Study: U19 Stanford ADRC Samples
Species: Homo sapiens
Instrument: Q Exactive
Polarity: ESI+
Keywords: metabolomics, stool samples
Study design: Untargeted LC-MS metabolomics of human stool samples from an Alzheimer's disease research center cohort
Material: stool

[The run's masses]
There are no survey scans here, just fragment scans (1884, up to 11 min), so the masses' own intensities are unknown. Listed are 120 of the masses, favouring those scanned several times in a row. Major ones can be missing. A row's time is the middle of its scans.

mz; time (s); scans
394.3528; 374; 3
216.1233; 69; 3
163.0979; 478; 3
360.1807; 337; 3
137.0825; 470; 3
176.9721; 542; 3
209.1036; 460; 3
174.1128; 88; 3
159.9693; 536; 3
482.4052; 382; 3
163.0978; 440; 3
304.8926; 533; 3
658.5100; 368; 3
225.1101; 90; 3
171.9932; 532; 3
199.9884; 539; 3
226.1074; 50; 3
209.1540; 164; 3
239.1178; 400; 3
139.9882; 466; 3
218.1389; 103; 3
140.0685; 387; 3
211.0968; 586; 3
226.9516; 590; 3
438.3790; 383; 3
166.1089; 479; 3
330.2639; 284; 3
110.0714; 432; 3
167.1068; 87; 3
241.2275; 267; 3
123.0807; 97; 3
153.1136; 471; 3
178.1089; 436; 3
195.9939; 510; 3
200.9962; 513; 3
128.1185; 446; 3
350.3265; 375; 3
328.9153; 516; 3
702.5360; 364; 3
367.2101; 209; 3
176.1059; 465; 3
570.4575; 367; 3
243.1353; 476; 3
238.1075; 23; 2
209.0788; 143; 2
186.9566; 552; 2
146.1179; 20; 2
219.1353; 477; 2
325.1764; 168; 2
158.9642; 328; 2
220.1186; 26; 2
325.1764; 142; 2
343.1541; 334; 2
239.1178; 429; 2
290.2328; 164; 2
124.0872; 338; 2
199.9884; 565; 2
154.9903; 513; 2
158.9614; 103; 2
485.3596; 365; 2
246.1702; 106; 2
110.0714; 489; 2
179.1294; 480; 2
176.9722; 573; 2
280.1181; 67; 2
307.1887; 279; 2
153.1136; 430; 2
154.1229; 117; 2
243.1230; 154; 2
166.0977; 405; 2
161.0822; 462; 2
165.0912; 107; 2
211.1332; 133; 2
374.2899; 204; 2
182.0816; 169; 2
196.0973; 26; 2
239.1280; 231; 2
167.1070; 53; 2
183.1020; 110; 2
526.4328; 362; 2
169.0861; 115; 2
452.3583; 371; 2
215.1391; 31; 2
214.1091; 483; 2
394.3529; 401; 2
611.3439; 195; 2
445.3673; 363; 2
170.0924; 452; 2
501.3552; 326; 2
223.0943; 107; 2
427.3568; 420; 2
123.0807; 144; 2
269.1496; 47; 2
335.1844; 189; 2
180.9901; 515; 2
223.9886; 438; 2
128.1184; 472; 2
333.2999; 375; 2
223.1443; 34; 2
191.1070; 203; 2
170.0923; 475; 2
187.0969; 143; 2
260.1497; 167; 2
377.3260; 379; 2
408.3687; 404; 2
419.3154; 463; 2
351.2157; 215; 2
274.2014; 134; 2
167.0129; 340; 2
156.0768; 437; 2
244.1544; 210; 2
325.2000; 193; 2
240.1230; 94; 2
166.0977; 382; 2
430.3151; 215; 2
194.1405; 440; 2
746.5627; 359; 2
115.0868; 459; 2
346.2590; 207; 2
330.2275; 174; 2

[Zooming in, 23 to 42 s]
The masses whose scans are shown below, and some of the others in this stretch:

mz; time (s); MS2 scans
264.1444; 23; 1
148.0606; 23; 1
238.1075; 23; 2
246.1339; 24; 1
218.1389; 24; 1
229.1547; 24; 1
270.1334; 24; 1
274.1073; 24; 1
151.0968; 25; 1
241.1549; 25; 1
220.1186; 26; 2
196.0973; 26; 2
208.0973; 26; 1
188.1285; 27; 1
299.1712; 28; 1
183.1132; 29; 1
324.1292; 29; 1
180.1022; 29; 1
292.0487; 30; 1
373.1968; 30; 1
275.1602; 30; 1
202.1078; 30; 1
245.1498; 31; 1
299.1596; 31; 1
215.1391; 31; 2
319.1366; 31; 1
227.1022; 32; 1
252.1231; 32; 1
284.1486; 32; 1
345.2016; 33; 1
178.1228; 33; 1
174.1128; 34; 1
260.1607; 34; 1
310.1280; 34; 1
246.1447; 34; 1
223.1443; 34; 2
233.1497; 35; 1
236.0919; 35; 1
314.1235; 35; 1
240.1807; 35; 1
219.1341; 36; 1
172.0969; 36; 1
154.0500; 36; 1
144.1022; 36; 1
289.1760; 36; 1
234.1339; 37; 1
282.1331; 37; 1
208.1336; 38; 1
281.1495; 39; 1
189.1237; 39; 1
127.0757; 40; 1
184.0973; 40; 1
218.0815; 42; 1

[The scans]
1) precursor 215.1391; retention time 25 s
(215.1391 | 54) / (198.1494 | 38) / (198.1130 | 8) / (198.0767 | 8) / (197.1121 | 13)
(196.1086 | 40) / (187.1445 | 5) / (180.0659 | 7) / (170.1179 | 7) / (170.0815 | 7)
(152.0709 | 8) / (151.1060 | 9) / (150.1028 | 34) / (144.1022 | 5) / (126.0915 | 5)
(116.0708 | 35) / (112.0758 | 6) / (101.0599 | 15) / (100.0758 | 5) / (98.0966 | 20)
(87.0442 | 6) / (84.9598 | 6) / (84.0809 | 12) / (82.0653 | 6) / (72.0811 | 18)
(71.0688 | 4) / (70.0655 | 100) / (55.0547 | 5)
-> Ion C10H19N2O3+, likely [M+H]+ of C10H18N2O3; structure open. Confidence 0.93. Likely class: Carboxylic acids and derivatives. A better scan would help confirm this.
Peak assignments: 55.0547 C4H7+ | 70.0655 C4H8N+ | 72.0811 C4H10N+ | 82.0653 C5H8N+ | 84.0809 C5H10N+ | 87.0442 C4H7O2+ | 98.0966 C6H12N+ | 100.0758 C5H10NO+ | 101.0599 C5H9O2+ | 112.0758 C6H10NO+ | 116.0708 C5H10NO2+ | 126.0915 C7H12NO+ | 144.1022 C7H14NO2+ | 152.0709 C8H10NO2+ | 170.0815 C8H12NO3+ | 170.1179 C9H16NO2+ | 187.1445 C9H19N2O2+ | 198.1130 C10H16NO3+ | 215.1391 precursor

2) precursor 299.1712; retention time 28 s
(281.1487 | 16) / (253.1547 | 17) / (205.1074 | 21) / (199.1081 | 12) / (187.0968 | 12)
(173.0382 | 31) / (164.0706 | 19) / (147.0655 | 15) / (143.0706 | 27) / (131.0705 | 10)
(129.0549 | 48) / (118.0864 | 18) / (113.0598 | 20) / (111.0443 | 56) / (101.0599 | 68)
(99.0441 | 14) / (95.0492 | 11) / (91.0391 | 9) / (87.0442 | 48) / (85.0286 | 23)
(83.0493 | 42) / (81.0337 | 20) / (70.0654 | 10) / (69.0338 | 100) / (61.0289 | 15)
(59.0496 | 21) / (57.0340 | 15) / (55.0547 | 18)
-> Best ion formula, uncertain: C12H27O8+. Confidence 0.78.
Peak assignments: 55.0547 C4H7+ | 57.0340 C3H5O+ | 59.0496 C3H7O+ | 61.0289 C2H5O2+ | 69.0338 C4H5O+ | 81.0337 C5H5O+ | 83.0493 C5H7O+ | 85.0286 C4H5O2+ | 87.0442 C4H7O2+ | 91.0391 C3H7O3+ | 95.0492 C6H7O+ | 99.0441 C5H7O2+ | 101.0599 C5H9O2+ | 111.0443 C6H7O2+ | 113.0598 C6H9O2+ | 129.0549 C6H9O3+ | 131.0705 C6H11O3+ | 143.0706 C7H11O3+ | 147.0655 C6H11O4+ | 187.0968 C9H15O4+ | 205.1074 C9H17O5+

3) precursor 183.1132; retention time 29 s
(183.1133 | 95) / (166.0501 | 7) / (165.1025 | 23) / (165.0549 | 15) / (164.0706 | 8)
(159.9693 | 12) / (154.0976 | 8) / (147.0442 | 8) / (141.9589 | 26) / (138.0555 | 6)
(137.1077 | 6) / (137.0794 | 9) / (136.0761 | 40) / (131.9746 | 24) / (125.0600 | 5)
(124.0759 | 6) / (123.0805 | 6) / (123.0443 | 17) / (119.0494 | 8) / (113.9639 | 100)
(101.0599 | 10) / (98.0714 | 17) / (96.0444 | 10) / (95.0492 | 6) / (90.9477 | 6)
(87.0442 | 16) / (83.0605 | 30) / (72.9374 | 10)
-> Best ion formula, uncertain: C9H15N2O2+. A better scan would help confirm this.

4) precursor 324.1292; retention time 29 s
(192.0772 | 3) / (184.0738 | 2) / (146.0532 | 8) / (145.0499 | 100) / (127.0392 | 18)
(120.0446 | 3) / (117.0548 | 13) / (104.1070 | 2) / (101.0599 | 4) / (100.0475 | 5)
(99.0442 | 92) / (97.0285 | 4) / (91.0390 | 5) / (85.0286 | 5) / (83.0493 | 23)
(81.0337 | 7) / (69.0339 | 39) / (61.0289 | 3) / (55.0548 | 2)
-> Best ion formula, uncertain: C12H22NO9+. Confidence 0.58.
Peak assignments: 69.0339 C4H5O+ | 81.0337 C5H5O+ | 83.0493 C5H7O+ | 85.0286 C4H5O2+ | 91.0390 C3H7O3+ | 99.0442 C5H7O2+ | 117.0548 C5H9O3+ | 127.0392 C6H7O3+ | 145.0499 C6H9O4+

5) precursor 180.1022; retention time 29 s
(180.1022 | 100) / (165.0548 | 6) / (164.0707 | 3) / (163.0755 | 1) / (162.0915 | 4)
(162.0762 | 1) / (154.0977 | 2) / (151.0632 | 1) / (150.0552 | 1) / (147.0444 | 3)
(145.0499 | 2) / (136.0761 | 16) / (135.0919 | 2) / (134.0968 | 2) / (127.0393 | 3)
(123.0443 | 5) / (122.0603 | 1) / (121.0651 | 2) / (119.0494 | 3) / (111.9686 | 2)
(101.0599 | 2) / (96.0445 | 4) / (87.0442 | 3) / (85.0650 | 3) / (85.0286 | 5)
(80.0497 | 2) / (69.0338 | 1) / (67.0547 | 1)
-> Ion C10H14NO2+, likely [M+H]+ of C10H13NO2; structure open. Confidence 0.72.
Peak assignments: 67.0547 C5H7+ | 69.0338 C4H5O+ | 80.0497 C5H6N+ | 85.0286 C4H5O2+ | 85.0650 C5H9O+ | 87.0442 C4H7O2+ | 96.0445 C5H6NO+ | 101.0599 C5H9O2+ | 119.0494 C8H7O+ | 121.0651 C8H9O+ | 122.0603 C7H8NO+ | 123.0443 C7H7O2+ | 134.0968 C9H12N+ | 136.0761 C8H10NO+ | 150.0552 C8H8NO2+ | 162.0915 C10H12NO+ | 163.0755 C10H11O2+ | 164.0707 C9H10NO2+ | 180.1022 precursor

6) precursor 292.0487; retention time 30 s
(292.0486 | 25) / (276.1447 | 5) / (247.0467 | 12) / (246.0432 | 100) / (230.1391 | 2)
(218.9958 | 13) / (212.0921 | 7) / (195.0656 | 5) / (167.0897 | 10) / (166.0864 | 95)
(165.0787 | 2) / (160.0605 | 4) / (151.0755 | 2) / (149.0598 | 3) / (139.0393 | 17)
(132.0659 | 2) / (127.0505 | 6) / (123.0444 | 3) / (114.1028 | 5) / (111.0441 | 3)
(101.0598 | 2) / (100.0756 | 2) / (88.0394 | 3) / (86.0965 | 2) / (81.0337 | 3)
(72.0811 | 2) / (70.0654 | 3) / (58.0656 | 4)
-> Tentatively a-Methyldopa mono-O-sulfate, CC(N)(Cc1ccc(O)c(OS(=O)(=O)O)c1)C(=O)O or a related isomer (C10H13NO7S, [M+H]+). Confidence 0.51. Likely class: Carboxylic acids and derivatives.
Candidates for C10H13NO7S [M+H]+, with the chance of each: 0.39 a-Methyldopa mono-O-sulfate, CC(N)(Cc1ccc(O)c(OS(=O)(=O)O)c1)C(=O)O | 0.61 not listed
Peak assignments: 58.0656 C3H8N+ | 139.0393 C7H7O3+ | 160.0605 C6H10NO4+ | 166.0864 C9H12NO2+ | 195.0656 C10H11O4+ | 212.0921 C10H14NO4+ | 218.9958 C7H7O6S+ | 246.0432 C9H12NO5S+ | 292.0486 precursor

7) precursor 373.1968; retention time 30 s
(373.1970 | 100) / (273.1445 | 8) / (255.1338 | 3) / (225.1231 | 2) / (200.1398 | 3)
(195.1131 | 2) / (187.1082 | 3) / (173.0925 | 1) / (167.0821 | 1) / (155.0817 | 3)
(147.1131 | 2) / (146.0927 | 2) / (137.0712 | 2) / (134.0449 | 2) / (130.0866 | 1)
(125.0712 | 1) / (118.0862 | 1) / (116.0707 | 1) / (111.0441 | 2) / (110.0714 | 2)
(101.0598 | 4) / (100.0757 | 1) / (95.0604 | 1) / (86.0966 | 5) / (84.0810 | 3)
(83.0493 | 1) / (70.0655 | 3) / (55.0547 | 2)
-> Formula candidates: C17H29N2O7+ 0.89. Top candidate: [M+H]+ of C17H28N2O7. Assuming C17H29N2O7+: assigned ions: 273.1445 C12H21N2O5+, 255.1338 C12H19N2O4+, 225.1231 C11H17N2O3+, 195.1131 C10H15N2O2+, 187.1082 C8H15N2O3+, 173.0925 C7H13N2O3+, 167.0821 C8H11N2O2+, 155.0817 C7H11N2O2+, 147.1131 C6H15N2O2+, 137.0712 C7H9N2O+, 134.0449 C4H8NO4+, 130.0866 C6H12NO2+, 125.0712 C6H9N2O+, 118.0862 C5H12NO2+, 116.0707 C5H10NO2+, 111.0441 C6H7O2+, 101.0598 C5H9O2+, 100.0757 C5H10NO+, 95.0604 C5H7N2+, 86.0966 C5H12N+, 84.0810 C5H10N+, 83.0493 C5H7O+, 70.0655 C4H8N+, 55.0547 C4H7+.

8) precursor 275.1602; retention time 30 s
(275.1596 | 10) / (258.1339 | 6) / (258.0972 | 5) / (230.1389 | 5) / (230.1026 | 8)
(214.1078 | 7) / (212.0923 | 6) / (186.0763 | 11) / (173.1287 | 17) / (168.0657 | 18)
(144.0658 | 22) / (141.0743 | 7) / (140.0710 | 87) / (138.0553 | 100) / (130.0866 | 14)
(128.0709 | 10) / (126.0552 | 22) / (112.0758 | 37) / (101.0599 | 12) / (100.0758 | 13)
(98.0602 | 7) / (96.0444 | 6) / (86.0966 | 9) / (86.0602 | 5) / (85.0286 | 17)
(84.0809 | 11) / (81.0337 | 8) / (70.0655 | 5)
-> Ion C12H23N2O5+, likely [M+H]+ of C12H22N2O5; structure open. Confidence 0.81.
Peak assignments: 70.0655 C4H8N+ | 81.0337 C5H5O+ | 84.0809 C5H10N+ | 85.0286 C4H5O2+ | 86.0602 C4H8NO+ | 86.0966 C5H12N+ | 96.0444 C5H6NO+ | 98.0602 C5H8NO+ | 100.0758 C5H10NO+ | 101.0599 C5H9O2+ | 112.0758 C6H10NO+ | 126.0552 C6H8NO2+ | 128.0709 C6H10NO2+ | 130.0866 C6H12NO2+ | 138.0553 C7H8NO2+ | 140.0710 C7H10NO2+ | 144.0658 C6H10NO3+ | 173.1287 C8H17N2O2+ | 186.0763 C8H12NO4+ | 212.0923 C10H14NO4+ | 214.1078 C10H16NO4+ | 230.1026 C10H16NO5+ | 230.1389 C11H20NO4+ | 258.1339 C12H20NO5+ | 275.1596 precursor

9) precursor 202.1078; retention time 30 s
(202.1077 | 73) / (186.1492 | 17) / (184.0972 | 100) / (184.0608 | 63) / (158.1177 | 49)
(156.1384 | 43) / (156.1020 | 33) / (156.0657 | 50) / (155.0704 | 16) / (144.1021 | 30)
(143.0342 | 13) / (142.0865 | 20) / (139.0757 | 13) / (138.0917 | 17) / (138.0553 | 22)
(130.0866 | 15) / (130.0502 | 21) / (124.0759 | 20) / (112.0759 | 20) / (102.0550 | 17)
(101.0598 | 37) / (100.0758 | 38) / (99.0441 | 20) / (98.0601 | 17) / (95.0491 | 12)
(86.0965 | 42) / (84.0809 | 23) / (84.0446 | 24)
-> Ion C9H16NO4+, likely [M+H]+ of C9H15NO4; structure open. Confidence 0.82.
Peak assignments: 84.0446 C4H6NO+ | 84.0809 C5H10N+ | 86.0965 C5H12N+ | 95.0491 C6H7O+ | 98.0601 C5H8NO+ | 99.0441 C5H7O2+ | 100.0758 C5H10NO+ | 101.0598 C5H9O2+ | 102.0550 C4H8NO2+ | 112.0759 C6H10NO+ | 124.0759 C7H10NO+ | 130.0502 C5H8NO3+ | 130.0866 C6H12NO2+ | 138.0553 C7H8NO2+ | 138.0917 C8H12NO+ | 139.0757 C8H11O2+ | 142.0865 C7H12NO2+ | 143.0342 C6H7O4+ | 144.1021 C7H14NO2+ | 155.0704 C8H11O3+ | 156.0657 C7H10NO3+ | 156.1020 C8H14NO2+ | 158.1177 C8H16NO2+ | 184.0972 C9H14NO3+ | 202.1077 precursor

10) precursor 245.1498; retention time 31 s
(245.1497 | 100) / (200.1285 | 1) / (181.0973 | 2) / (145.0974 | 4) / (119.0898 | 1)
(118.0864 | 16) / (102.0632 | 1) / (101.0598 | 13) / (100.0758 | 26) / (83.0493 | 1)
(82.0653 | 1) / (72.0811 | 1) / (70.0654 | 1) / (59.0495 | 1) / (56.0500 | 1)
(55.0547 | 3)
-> The ion is C11H21N2O4+. Confidence 0.98.
Peak assignments: 55.0547 C4H7+ | 83.0493 C5H7O+ | 100.0758 C5H10NO+ | 101.0598 C5H9O2+ | 118.0864 C5H12NO2+ | 145.0974 C6H13N2O2+ | 181.0973 C9H13N2O2+ | 200.1285 C10H18NO3+ | 245.1497 precursor

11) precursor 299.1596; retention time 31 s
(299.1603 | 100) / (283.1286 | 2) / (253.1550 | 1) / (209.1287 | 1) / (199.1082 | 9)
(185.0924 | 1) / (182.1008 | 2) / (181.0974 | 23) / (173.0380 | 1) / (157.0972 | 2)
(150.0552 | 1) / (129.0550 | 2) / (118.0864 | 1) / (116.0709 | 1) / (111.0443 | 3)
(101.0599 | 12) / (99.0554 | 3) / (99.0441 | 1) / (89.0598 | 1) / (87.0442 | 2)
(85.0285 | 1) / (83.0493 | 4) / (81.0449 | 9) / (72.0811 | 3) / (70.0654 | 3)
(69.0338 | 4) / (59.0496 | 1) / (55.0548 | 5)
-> Best ion formula, uncertain: C14H23N2O5+. Another ion of the same compound would help confirm this. Confidence 0.64.
Peak assignments: 55.0548 C4H7+ | 59.0496 C3H7O+ | 69.0338 C4H5O+ | 70.0654 C4H8N+ | 72.0811 C4H10N+ | 81.0449 C4H5N2+ | 83.0493 C5H7O+ | 85.0285 C4H5O2+ | 87.0442 C4H7O2+ | 99.0554 C4H7N2O+ | 101.0599 C5H9O2+ | 111.0443 C6H7O2+ | 116.0709 C5H10NO2+ | 118.0864 C5H12NO2+ | 129.0550 C6H9O3+ | 150.0552 C8H8NO2+ | 157.0972 C7H13N2O2+ | 181.0974 C9H13N2O2+ | 185.0924 C8H13N2O3+ | 199.1082 C9H15N2O3+ | 209.1287 C11H17N2O2+ | 253.1550 C13H21N2O3+ | 283.1286 C13H19N2O5+ | 299.1603 precursor

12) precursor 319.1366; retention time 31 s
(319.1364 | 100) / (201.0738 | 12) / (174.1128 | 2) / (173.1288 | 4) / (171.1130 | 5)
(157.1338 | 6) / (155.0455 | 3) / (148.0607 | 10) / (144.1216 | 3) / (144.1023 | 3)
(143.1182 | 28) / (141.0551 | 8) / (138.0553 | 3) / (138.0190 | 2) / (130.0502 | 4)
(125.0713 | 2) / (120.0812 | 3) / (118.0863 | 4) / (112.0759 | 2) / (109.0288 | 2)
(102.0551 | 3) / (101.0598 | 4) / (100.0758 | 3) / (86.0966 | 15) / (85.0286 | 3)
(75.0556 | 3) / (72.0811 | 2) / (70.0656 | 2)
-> Low-mass fragments fit 174.1128 C8H16NO3+, 173.1288 C8H17N2O2+, 171.1130 C8H15N2O2+, 157.1338 C8H17N2O+, 155.0455 C6H7N2O3+, 148.0607 C5H10NO4+, 144.1023 C7H14NO2+, 143.1182 C7H15N2O+, 141.0551 C7H9O3+, 138.0553 C7H8NO2+, 130.0502 C5H8NO3+, 125.0713 C6H9N2O+, 120.0812 C8H10N+, 118.0863 C5H12NO2+, 112.0759 C6H10NO+, 109.0288 C6H5O2+, 102.0551 C4H8NO2+, 101.0598 C5H9O2+, 100.0758 C5H10NO+, 86.0966 C5H12N+, 85.0286 C4H5O2+, 75.0556 C2H7N2O+, 72.0811 C4H10N+, 70.0656 C4H8N+. Commonly read as 86.0966 (leucine or isoleucine immonium), though other structures fit.

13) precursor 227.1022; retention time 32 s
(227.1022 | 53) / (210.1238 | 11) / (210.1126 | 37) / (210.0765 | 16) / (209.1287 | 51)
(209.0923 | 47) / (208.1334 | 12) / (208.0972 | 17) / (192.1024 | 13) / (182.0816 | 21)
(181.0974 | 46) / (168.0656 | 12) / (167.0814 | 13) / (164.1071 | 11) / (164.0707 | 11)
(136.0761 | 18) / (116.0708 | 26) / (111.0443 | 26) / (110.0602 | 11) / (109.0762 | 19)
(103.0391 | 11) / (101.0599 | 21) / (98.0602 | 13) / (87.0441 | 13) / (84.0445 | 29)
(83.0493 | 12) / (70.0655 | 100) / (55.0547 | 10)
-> [M+H]+ of C10H14N2O4; probably Cyclo(Pro-Glu), O=C(O)CCC1NC(=O)C2CCCN2C1=O or a near isomer. Confidence 0.70. Likely class: Carboxylic acids and derivatives.
Peak assignments: 55.0547 C4H7+ | 70.0655 C4H8N+ | 83.0493 C5H7O+ | 84.0445 C4H6NO+ | 87.0441 C4H7O2+ | 98.0602 C5H8NO+ | 101.0599 C5H9O2+ | 103.0391 C4H7O3+ | 109.0762 C6H9N2+ | 110.0602 C6H8NO+ | 111.0443 C6H7O2+ | 116.0708 C5H10NO2+ | 136.0761 C8H10NO+ | 164.0707 C9H10NO2+ | 167.0814 C8H11N2O2+ | 168.0656 C8H10NO3+ | 181.0974 C9H13N2O2+ | 182.0816 C9H12NO3+ | 209.0923 C10H13N2O3+ | 210.0765 C10H12NO4+ | 227.1022 precursor

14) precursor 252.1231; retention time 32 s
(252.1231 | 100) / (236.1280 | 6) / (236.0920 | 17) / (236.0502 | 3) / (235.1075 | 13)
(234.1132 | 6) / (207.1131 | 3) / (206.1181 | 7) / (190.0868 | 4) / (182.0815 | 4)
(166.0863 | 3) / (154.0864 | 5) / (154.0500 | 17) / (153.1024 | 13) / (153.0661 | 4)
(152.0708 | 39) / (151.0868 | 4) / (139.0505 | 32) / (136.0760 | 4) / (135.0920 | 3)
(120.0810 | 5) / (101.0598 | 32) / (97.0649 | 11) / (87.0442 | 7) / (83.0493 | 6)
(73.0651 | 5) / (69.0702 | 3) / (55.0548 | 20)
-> The ion is C13H18NO4+. Confidence 0.99.
Peak assignments: 55.0548 C4H7+ | 69.0702 C5H9+ | 73.0651 C4H9O+ | 83.0493 C5H7O+ | 87.0442 C4H7O2+ | 97.0649 C6H9O+ | 101.0598 C5H9O2+ | 120.0810 C8H10N+ | 136.0760 C8H10NO+ | 152.0708 C8H10NO2+ | 154.0500 C7H8NO3+ | 154.0864 C8H12NO2+ | 166.0863 C9H12NO2+ | 182.0815 C9H12NO3+ | 190.0868 C11H12NO2+ | 206.1181 C12H16NO2+ | 234.1132 C13H16NO3+ | 236.0920 C12H14NO4+ | 252.1231 precursor

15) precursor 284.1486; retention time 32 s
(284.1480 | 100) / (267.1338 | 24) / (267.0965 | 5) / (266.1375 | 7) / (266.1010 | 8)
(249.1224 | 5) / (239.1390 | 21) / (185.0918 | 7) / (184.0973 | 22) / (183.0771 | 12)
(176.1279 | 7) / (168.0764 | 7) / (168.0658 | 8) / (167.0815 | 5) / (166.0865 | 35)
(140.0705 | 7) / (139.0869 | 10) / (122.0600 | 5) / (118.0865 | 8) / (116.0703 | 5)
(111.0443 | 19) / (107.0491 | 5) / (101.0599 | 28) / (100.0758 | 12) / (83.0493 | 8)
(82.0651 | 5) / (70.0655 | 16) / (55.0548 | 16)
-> Mass differences fit H2O to 266.1375. Low-mass fragments fit 168.0658 C8H10NO3+, 140.0705 C7H10NO2+, 139.0869 C7H11N2O+, 122.0600 C7H8NO+, 118.0865 C5H12NO2+, 116.0703 C5H10NO2+, 111.0443 C6H7O2+, 107.0491 C7H7O+, 101.0599 C5H9O2+, 100.0758 C5H10NO+, 83.0493 C5H7O+, 82.0651 C5H8N+, 70.0655 C4H8N+, 55.0548 C4H7+. Commonly read as 70.0655 (proline immonium), though other structures fit.

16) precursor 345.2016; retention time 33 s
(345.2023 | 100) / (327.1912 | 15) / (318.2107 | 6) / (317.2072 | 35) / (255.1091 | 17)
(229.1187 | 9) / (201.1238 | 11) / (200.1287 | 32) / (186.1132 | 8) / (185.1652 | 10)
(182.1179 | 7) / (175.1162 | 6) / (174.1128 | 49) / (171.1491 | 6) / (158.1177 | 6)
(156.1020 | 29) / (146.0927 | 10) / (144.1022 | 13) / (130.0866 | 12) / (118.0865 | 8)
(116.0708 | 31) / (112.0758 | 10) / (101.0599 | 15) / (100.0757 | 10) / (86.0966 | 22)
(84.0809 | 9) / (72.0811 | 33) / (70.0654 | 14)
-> Best ion formula, uncertain: C16H29N2O6+. Confidence 0.55.
Peak assignments: 70.0654 C4H8N+ | 72.0811 C4H10N+ | 84.0809 C5H10N+ | 86.0966 C5H12N+ | 100.0757 C5H10NO+ | 101.0599 C5H9O2+ | 112.0758 C6H10NO+ | 116.0708 C5H10NO2+ | 118.0865 C5H12NO2+ | 130.0866 C6H12NO2+ | 144.1022 C7H14NO2+ | 156.1020 C8H14NO2+ | 158.1177 C8H16NO2+ | 171.1491 C9H19N2O+ | 174.1128 C8H16NO3+ | 182.1179 C10H16NO2+ | 185.1652 C10H21N2O+ | 186.1132 C9H16NO3+ | 200.1287 C10H18NO3+ | 201.1238 C9H17N2O3+ | 229.1187 C10H17N2O4+ | 317.2072 C15H29N2O5+ | 327.1912 C16H27N2O5+ | 345.2023 precursor

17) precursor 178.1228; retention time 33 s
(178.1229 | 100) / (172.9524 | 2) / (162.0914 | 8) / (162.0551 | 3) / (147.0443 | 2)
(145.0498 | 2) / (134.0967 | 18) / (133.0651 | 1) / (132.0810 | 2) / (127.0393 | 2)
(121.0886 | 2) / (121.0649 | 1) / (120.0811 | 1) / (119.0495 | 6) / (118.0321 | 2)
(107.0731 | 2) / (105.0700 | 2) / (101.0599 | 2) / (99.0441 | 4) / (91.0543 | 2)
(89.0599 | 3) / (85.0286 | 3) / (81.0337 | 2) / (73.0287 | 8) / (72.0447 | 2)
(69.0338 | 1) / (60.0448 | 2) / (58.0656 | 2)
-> Mass differences fit C2H6O to 132.0810, C3H9N to 119.0495. Low-mass fragments fit 134.0967 C9H12N+, 132.0810 C9H10N+, 121.0649 C8H9O+, 120.0811 C8H10N+, 105.0700 C8H9+, 91.0543 C7H7+, 81.0337 C5H5O+, 72.0447 C3H6NO+, 69.0338 C4H5O+, 60.0448 C2H6NO+, 58.0656 C3H8N+.

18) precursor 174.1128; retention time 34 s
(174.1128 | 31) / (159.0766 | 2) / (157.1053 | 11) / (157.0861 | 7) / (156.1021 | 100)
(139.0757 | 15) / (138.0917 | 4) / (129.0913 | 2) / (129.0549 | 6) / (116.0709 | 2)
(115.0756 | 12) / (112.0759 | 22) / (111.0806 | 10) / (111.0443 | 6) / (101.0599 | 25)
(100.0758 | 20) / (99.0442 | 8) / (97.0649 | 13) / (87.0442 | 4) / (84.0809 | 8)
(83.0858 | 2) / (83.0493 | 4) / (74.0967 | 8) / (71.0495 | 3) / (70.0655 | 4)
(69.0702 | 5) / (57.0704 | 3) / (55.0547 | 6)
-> Best ion formula, uncertain: C8H16NO3+. Another ion of the same compound would help confirm this. Confidence 0.64.
Peak assignments: 55.0547 C4H7+ | 69.0702 C5H9+ | 83.0493 C5H7O+ | 87.0442 C4H7O2+ | 97.0649 C6H9O+ | 99.0442 C5H7O2+ | 101.0599 C5H9O2+ | 111.0443 C6H7O2+ | 111.0806 C7H11O+ | 115.0756 C6H11O2+ | 129.0549 C6H9O3+ | 139.0757 C8H11O2+ | 156.1021 C8H14NO2+ | 157.0861 C8H13O3+ | 174.1128 precursor

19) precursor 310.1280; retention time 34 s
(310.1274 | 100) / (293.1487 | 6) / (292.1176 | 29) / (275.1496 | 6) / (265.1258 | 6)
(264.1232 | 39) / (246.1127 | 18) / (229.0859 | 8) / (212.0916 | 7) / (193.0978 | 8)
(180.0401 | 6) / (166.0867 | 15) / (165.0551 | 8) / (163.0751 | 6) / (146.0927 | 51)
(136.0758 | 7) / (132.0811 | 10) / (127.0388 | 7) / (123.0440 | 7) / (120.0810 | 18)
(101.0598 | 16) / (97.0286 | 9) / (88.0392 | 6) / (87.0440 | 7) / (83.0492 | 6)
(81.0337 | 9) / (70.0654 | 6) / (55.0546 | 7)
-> Ion C15H20NO6+, likely [M+H]+ of C15H19NO6; structure open. Confidence 0.88. Likely class: Carboxylic acids and derivatives.
Peak assignments: 55.0546 C4H7+ | 70.0654 C4H8N+ | 81.0337 C5H5O+ | 83.0492 C5H7O+ | 87.0440 C4H7O2+ | 88.0392 C3H6NO2+ | 97.0286 C5H5O2+ | 101.0598 C5H9O2+ | 120.0810 C8H10N+ | 123.0440 C7H7O2+ | 127.0388 C6H7O3+ | 132.0811 C9H10N+ | 136.0758 C8H10NO+ | 163.0751 C10H11O2+ | 165.0551 C9H9O3+ | 166.0867 C9H12NO2+ | 212.0916 C10H14NO4+ | 229.0859 C14H13O3+ | 246.1127 C14H16NO3+ | 264.1232 C14H18NO4+ | 292.1176 C15H18NO5+ | 310.1274 precursor

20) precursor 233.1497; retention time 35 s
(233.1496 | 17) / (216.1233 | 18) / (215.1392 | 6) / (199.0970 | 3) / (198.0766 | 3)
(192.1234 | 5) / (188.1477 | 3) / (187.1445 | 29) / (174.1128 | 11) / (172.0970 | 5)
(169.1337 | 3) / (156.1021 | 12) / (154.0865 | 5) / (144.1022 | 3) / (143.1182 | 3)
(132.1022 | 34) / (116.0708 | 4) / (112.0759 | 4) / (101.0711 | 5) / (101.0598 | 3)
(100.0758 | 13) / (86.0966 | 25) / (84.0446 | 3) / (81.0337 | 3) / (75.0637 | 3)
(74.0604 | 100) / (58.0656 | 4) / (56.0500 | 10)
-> Ion C10H21N2O4+, likely [M+H]+ of C10H20N2O4; structure open. Confidence 0.94. Likely class: Carboxylic acids and derivatives.
Peak assignments: 56.0500 C3H6N+ | 74.0604 C3H8NO+ | 86.0966 C5H12N+ | 100.0758 C5H10NO+ | 101.0711 C4H9N2O+ | 112.0759 C6H10NO+ | 132.1022 C6H14NO2+ | 154.0865 C8H12NO2+ | 156.1021 C8H14NO2+ | 172.0970 C8H14NO3+ | 174.1128 C8H16NO3+ | 187.1445 C9H19N2O2+ | 192.1234 C8H18NO4+ | 215.1392 C10H19N2O3+ | 216.1233 C10H18NO4+ | 233.1496 precursor

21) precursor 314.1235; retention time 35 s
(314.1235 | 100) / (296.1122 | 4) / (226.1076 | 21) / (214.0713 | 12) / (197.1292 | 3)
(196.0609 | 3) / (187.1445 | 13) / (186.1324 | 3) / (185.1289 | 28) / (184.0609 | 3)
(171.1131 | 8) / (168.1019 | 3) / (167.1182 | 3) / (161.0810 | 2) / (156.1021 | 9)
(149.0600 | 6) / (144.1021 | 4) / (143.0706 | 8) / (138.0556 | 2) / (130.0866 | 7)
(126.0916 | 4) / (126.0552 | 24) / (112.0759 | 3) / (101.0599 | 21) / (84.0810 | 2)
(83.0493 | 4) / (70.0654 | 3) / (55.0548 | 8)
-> The ion is C14H20NO7+. A better scan would help confirm this. Confidence 0.96.
Peak assignments: 55.0548 C4H7+ | 70.0654 C4H8N+ | 83.0493 C5H7O+ | 84.0810 C5H10N+ | 101.0599 C5H9O2+ | 112.0759 C6H10NO+ | 126.0552 C6H8NO2+ | 126.0916 C7H12NO+ | 130.0866 C6H12NO2+ | 138.0556 C7H8NO2+ | 143.0706 C7H11O3+ | 144.1021 C7H14NO2+ | 149.0600 C9H9O2+ | 156.1021 C8H14NO2+ | 161.0810 C7H13O4+ | 168.1019 C9H14NO2+ | 184.0609 C8H10NO4+ | 196.0609 C9H10NO4+ | 214.0713 C9H12NO5+ | 226.1076 C11H16NO4+ | 296.1122 C14H18NO6+ | 314.1235 precursor

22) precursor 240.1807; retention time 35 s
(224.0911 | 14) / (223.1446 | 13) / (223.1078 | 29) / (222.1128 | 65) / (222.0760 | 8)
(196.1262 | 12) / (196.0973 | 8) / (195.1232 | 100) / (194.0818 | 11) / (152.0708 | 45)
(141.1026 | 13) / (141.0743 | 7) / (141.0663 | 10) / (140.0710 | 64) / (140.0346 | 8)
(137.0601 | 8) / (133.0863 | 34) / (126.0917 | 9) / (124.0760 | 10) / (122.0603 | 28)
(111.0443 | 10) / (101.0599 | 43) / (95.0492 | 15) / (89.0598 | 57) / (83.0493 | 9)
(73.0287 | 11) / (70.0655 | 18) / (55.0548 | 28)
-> The ion is C10H26NO5+. A better scan would help confirm this.

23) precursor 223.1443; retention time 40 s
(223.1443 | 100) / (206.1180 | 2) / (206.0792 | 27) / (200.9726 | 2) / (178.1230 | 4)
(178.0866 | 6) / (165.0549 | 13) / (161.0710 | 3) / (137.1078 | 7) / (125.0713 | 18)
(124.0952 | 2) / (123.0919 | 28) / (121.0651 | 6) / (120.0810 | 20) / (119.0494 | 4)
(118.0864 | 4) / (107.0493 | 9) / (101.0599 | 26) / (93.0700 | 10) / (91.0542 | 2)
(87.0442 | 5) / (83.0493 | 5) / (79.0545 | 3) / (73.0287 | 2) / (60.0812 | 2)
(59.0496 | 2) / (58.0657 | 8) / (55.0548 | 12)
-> Best ion formula, uncertain: C12H19N2O2+. Confidence 0.87.
Peak assignments: 55.0548 C4H7+ | 58.0657 C3H8N+ | 59.0496 C3H7O+ | 60.0812 C3H10N+ | 73.0287 C3H5O2+ | 79.0545 C6H7+ | 83.0493 C5H7O+ | 87.0442 C4H7O2+ | 91.0542 C7H7+ | 93.0700 C7H9+ | 101.0599 C5H9O2+ | 107.0493 C7H7O+ | 118.0864 C5H12NO2+ | 119.0494 C8H7O+ | 120.0810 C8H10N+ | 121.0651 C8H9O+ | 123.0919 C7H11N2+ | 125.0713 C6H9N2O+ | 137.1078 C8H13N2+ | 161.0710 C9H9N2O+ | 178.0866 C10H12NO2+ | 178.1230 C11H16NO+ | 206.1180 C12H16NO2+ | 223.1443 precursor

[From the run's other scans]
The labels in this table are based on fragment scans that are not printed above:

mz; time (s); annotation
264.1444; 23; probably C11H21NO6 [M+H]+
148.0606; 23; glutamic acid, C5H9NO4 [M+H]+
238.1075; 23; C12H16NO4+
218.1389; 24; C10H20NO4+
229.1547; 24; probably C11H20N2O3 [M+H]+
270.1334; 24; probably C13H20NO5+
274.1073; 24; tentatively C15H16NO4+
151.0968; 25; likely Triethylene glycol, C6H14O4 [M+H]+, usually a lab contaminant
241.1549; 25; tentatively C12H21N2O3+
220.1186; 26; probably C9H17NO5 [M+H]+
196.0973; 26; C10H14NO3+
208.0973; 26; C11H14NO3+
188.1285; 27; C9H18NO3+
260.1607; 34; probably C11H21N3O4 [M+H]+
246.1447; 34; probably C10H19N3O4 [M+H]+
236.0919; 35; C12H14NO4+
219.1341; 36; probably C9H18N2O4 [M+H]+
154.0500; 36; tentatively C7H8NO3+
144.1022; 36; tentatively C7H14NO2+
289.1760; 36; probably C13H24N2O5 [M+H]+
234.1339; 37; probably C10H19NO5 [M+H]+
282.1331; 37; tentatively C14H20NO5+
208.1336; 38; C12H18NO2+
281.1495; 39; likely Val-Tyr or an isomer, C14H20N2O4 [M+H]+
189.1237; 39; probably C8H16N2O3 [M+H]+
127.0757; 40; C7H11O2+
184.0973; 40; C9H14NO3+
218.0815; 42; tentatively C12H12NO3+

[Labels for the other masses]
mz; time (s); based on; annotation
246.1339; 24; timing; probably [M+H-H2O]+ of the molecule that gives 264.1444 (C11H21NO6)
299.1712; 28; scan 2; tentatively C12H27O8+
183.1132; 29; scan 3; tentatively C9H15N2O2+
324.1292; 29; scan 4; tentatively C12H22NO9+
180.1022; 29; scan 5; probably C10H13NO2 [M+H]+
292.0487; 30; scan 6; tentatively a-Methyldopa mono-O-sulfate or an isomer, C10H13NO7S [M+H]+
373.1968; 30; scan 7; not assigned
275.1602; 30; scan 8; probably C12H22N2O5 [M+H]+
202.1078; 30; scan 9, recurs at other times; probably C9H15NO4 [M+H]+ (perhaps background, or a peak's tail)
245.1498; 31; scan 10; C11H21N2O4+
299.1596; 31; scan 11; tentatively C14H23N2O5+
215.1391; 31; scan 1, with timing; probably [M+H-H2O]+ of the molecule that gives 233.1497 (C10H20N2O4)
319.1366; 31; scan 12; not assigned
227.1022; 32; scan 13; likely Cyclo(Pro-Glu) or an isomer, C10H14N2O4 [M+H]+
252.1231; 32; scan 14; C13H18NO4+
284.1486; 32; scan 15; not assigned
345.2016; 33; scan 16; tentatively C16H29N2O6+
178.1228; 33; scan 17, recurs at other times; not assigned (perhaps background, or a peak's tail)
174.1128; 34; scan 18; tentatively C8H16NO3+
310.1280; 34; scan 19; probably C15H19NO6 [M+H]+
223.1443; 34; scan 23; tentatively C12H19N2O2+
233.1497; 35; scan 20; probably C10H20N2O4 [M+H]+
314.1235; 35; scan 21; probably C14H20NO7+
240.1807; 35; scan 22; probably C10H26NO5+
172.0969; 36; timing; probably [M+H-NH3]+ of the molecule that gives 189.1237 (C8H16N2O3)

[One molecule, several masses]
- At 23 s, 2 masses probably come from one molecule, C11H21NO6: 264.1444 [M+H]+ and 246.1339 [M+H-H2O]+.
- At 35 s, 2 masses probably come from one molecule, C10H20N2O4: 233.1497 [M+H]+ and 215.1391 [M+H-H2O]+.
- At 39 s, 2 masses probably come from one molecule, C8H16N2O3: 189.1237 [M+H]+ and 172.0969 [M+H-NH3]+.